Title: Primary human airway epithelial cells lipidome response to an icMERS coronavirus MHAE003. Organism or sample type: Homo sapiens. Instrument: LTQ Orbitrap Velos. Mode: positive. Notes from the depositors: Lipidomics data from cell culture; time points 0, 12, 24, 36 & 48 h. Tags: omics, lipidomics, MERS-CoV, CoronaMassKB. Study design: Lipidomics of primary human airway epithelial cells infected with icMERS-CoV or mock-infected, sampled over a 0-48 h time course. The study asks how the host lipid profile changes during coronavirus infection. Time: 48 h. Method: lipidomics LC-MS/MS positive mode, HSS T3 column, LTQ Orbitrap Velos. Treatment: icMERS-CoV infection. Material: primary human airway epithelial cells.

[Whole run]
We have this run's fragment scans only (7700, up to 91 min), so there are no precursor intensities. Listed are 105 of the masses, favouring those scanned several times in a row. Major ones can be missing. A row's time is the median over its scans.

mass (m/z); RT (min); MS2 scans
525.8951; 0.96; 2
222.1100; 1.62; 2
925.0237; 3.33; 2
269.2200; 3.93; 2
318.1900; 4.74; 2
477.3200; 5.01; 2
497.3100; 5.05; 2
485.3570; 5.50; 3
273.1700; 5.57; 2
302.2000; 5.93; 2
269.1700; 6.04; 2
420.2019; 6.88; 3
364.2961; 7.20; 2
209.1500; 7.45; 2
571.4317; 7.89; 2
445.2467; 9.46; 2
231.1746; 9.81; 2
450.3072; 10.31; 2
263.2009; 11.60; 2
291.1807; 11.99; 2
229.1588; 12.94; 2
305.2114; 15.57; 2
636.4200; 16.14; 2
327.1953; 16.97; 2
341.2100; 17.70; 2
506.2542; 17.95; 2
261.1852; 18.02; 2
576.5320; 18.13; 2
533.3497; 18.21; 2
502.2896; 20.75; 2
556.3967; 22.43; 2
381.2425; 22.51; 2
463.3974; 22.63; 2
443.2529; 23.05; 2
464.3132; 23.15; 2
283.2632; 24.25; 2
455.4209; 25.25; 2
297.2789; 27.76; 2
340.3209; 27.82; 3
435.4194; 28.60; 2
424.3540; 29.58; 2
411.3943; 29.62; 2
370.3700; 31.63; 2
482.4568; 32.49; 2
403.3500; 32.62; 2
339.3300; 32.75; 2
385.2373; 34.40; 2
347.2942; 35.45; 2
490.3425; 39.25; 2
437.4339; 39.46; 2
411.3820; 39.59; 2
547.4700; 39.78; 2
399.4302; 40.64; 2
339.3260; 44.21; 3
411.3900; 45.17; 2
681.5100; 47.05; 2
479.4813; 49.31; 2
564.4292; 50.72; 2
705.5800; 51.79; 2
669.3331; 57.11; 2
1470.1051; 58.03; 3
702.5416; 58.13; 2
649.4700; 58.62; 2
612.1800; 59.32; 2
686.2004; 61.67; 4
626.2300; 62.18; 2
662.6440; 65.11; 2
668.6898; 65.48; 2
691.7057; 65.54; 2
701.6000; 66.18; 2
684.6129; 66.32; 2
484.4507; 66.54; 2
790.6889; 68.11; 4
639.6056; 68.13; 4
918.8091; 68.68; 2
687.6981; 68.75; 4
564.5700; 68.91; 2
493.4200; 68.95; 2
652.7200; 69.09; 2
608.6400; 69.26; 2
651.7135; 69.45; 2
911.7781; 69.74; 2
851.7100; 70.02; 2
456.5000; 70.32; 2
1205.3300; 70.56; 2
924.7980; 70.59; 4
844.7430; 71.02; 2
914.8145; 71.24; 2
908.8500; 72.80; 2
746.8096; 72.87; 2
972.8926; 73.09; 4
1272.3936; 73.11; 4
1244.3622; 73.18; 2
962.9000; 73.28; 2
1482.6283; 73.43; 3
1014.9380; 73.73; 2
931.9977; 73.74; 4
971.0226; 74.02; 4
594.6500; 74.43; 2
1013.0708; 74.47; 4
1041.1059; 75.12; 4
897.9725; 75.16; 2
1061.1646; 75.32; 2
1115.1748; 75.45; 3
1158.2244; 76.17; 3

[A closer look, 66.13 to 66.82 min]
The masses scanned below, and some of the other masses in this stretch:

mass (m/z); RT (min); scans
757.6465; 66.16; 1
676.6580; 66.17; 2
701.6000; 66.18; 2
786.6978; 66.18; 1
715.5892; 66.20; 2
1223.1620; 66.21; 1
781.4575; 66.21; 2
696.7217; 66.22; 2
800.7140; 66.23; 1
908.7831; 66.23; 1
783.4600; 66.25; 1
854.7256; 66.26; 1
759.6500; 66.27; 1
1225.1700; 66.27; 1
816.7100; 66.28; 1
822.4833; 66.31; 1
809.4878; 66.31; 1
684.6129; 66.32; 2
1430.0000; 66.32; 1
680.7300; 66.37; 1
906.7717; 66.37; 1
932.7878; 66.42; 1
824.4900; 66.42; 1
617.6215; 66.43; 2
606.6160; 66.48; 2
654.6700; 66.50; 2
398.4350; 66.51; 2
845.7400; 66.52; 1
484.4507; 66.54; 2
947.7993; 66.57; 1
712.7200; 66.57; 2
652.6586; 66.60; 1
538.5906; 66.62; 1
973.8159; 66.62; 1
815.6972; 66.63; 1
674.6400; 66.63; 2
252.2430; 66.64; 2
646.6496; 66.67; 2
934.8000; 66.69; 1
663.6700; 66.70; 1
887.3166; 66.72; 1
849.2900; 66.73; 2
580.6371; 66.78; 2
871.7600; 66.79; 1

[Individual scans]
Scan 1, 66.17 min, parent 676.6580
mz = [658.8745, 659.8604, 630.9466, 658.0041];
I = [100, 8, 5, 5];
Reads as inorganic or metal-containing ion.

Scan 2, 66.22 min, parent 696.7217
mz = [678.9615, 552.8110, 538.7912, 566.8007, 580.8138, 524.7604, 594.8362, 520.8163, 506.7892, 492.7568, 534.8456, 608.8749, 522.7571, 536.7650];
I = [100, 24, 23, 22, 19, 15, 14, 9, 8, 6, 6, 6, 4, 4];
Reads as inorganic or metal-containing ion. A better scan would help confirm this.

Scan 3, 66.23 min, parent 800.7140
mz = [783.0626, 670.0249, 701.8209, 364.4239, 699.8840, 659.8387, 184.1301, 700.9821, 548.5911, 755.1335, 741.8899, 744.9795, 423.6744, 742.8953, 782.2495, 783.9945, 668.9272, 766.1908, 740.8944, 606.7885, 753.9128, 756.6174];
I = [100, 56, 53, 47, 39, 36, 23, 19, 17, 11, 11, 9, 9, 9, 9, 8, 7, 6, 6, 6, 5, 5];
Ion formula probably C51H94NO5+. A better scan would help confirm this. Some main peaks are unassigned, so the spectrum may be mixed.

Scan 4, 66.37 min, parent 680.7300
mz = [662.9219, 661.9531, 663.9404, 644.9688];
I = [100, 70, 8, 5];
Reads as inorganic or metal-containing ion. A better scan would help confirm this.

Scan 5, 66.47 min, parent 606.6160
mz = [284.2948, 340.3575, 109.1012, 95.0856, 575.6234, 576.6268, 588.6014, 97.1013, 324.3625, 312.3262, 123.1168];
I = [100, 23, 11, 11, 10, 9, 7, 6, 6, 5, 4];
C40H80NO2+; most likely C40H79NO2 as [M+H]+. No structure assigned.
Structure candidates for C40H79NO2 [M+H]+, most likely first: N-octadecanoyldocosanamide, CCCCCCCCCCCCCCCCCCCCCC(=O)NC(=O)CCCCCCCCCCCCCCCCC: 14%; N-[(E,2S,3R)-3-hydroxyoctadec-4-en-2-yl]docosanamide, CCCCCCCCCCCCCC=CC(O)C(C)NC(=O)CCCCCCCCCCCCCCCCCCCCC: 6%; CCCCCCCCCCCCCC=CCC(CO)NC(=O)CCCCCCCCCCCCCCCCCCCCC (in silico): 3%; other: 77%
Assigned peaks: 340.3575 = C22H46NO+; 324.3625 = C22H46N+; 312.3262 = C20H42NO+; 284.2948 = C18H38NO+; 123.1168 = C9H15+; 109.1012 = C8H13+; 97.1013 = C7H13+; 95.0856 = C7H11+

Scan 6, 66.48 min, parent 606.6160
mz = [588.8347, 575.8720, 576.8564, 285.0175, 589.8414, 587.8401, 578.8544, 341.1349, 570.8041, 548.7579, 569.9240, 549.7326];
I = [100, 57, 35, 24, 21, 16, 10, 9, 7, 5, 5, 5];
Ion formula probably C40H80NO2+. A better scan would help confirm this.

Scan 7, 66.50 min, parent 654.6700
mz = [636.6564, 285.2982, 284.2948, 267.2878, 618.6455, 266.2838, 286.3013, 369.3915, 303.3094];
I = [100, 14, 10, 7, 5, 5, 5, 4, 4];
Reads as inorganic or metal-containing ion. A better scan would help confirm this.

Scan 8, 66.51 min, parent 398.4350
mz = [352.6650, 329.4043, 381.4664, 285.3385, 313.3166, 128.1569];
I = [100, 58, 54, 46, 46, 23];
Ion formula probably C26H56NO+. Some main peaks are unassigned, so the spectrum may be mixed.

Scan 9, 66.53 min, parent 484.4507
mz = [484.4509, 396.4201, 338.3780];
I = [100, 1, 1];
Ion formula probably C33H58NO+. A better scan would help confirm this.
Assigned peaks: 484.4509 = precursor; 396.4201 = C26H54NO+ (C7H4 lost); 338.3780 = C23H48N+

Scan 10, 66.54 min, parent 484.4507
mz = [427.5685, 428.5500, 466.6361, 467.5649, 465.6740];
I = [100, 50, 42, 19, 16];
Ion formula probably C33H58NO+. A better scan would help confirm this.

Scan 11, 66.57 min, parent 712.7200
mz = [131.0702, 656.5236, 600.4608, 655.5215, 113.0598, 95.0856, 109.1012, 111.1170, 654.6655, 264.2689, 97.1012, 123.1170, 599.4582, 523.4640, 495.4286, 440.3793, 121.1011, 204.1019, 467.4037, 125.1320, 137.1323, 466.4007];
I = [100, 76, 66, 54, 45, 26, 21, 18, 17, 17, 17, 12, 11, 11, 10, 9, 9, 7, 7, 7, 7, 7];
Low-mass fragments fit 137.1323 C10H17+, 125.1320 C9H17+, 123.1170 C9H15+, 121.1011 C9H13+, 111.1170 C8H15+, 109.1012 C8H13+, 97.1012 C7H13+, 95.0856 C7H11+. No confident formula. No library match.

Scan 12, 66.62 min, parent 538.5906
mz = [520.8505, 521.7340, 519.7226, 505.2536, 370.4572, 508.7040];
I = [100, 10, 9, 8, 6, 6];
Ion formula probably C36H76NO+. A better scan would help confirm this.

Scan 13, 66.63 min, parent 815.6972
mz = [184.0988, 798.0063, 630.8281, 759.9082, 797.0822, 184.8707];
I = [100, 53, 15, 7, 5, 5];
Ion formula probably C47H96N2O6P+.
Assigned peaks: 184.0988 = C12H12N2+•

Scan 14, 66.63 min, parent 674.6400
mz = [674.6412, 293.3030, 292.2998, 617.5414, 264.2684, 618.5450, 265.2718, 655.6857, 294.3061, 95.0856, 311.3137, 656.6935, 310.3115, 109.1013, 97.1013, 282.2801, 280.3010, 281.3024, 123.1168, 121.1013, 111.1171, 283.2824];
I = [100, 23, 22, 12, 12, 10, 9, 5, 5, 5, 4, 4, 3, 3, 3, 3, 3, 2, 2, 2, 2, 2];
Composition C42H85NNaO3+; not identified further. This ion alone may not settle the call.

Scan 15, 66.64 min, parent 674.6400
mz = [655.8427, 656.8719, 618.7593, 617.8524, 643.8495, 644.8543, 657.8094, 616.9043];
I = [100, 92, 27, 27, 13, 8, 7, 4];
Composition C42H85NNaO3+; not identified further. This ion alone may not settle the call.

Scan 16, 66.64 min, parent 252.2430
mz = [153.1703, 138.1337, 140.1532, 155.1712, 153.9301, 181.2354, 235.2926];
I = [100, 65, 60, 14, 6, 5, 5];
Composition C15H30N3+; not identified further. A better scan would help confirm this. Some main peaks are unassigned, so the spectrum may be mixed.

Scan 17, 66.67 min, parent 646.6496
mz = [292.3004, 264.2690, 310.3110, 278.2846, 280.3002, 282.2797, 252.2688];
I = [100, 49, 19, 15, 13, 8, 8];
[M+H-H2O]+ of Cer 43:1;O2, C43H85NO3 (rule-based lipid annotation). Sum composition; the individual chains are not resolved.
Assigned peaks: 310.3110 = C20H40NO+; 292.3004 = C20H38N+; 282.2797 = C18H36NO+; 280.3002 = C19H38N+; 278.2846 = C19H36N+; 264.2690 = C18H34N+; 252.2688 = C17H34N+

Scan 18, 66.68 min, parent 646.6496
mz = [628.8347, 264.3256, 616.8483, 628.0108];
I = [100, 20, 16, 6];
Ion formula probably C43H84NO2+. A better scan would help confirm this. Some main peaks are unassigned, so the spectrum may be mixed.

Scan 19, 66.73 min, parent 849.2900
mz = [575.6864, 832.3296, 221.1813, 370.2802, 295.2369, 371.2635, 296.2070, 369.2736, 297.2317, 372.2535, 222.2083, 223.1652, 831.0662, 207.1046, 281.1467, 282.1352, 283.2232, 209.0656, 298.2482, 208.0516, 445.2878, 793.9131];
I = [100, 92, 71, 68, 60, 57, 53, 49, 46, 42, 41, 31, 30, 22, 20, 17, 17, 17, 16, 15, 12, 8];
Reads as siloxane background ion. A better scan would help confirm this.

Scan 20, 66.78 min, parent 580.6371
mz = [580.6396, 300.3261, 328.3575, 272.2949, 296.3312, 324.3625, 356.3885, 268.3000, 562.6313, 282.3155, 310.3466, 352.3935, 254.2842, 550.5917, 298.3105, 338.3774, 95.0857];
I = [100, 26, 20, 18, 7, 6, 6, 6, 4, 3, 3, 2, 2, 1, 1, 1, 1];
C39H82NO+; most likely C39H81NO as [M+H]+. No structure assigned.
Assigned peaks: 580.6396 = precursor; 562.6313 = C39H80N+ (H2O lost); 550.5917 = C37H76NO+ (C2H6 lost); 356.3885 = C23H50NO+; 352.3935 = C24H50N+; 338.3774 = C23H48N+; 328.3575 = C21H46NO+; 324.3625 = C22H46N+; 310.3466 = C21H44N+; 300.3261 = C19H42NO+; 298.3105 = C19H40NO+; 296.3312 = C20H42N+; 282.3155 = C19H40N+; 272.2949 = C17H38NO+; 268.3000 = C18H38N+; 254.2842 = C17H36N+; 95.0857 = C7H11+

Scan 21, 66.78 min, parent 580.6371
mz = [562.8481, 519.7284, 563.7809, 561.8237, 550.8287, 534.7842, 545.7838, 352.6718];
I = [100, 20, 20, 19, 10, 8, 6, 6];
Composition C39H82NO+; not identified further. A better scan would help confirm this.

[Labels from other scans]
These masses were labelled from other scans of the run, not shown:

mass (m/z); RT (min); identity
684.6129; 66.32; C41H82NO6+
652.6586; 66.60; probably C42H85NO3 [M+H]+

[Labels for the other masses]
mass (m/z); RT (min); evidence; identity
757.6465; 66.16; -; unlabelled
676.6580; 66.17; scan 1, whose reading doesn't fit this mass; unlabelled
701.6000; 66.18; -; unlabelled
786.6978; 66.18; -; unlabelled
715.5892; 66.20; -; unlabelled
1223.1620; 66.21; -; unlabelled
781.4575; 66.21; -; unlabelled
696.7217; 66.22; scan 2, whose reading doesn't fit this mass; unlabelled
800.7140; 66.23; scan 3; tentatively C51H94NO5+ (the spectrum may be mixed)
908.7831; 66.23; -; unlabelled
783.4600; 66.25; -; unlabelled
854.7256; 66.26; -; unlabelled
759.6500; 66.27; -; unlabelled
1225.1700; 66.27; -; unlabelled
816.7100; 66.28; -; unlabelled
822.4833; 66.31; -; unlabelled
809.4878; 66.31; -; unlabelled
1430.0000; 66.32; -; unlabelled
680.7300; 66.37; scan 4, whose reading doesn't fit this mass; unlabelled
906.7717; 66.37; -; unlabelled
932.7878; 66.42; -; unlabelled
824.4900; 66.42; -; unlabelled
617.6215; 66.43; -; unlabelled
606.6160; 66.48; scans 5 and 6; probably C40H79NO2 [M+H]+
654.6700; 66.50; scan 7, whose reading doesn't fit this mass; unlabelled
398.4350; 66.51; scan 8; tentatively C26H56NO+ (the spectrum may be mixed)
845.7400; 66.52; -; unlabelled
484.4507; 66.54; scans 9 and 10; tentatively C33H58NO+
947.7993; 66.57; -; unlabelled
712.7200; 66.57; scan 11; unlabelled
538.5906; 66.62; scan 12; tentatively C36H76NO+
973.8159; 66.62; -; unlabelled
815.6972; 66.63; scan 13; tentatively C47H96N2O6P+
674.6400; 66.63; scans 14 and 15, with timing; probably [M+Na]+ of the molecule that gives 652.6586 (C42H85NO3)
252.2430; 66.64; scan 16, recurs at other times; probably C15H30N3+ (the spectrum may be mixed) (perhaps background, or a peak's tail)
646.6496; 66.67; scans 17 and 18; Cer 43:1;O2, C43H85NO3 [M+H-H2O]+
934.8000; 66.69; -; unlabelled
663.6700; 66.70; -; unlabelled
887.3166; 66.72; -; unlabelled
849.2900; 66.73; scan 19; probably a siloxane background ion
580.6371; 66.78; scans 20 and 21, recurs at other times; probably C39H81NO [M+H]+ (perhaps background, or a peak's tail)
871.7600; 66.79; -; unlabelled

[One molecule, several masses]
- At 66.60 min, 2 masses probably come from one molecule, C42H85NO3: 652.6586 [M+H]+ and 674.6400 [M+Na]+.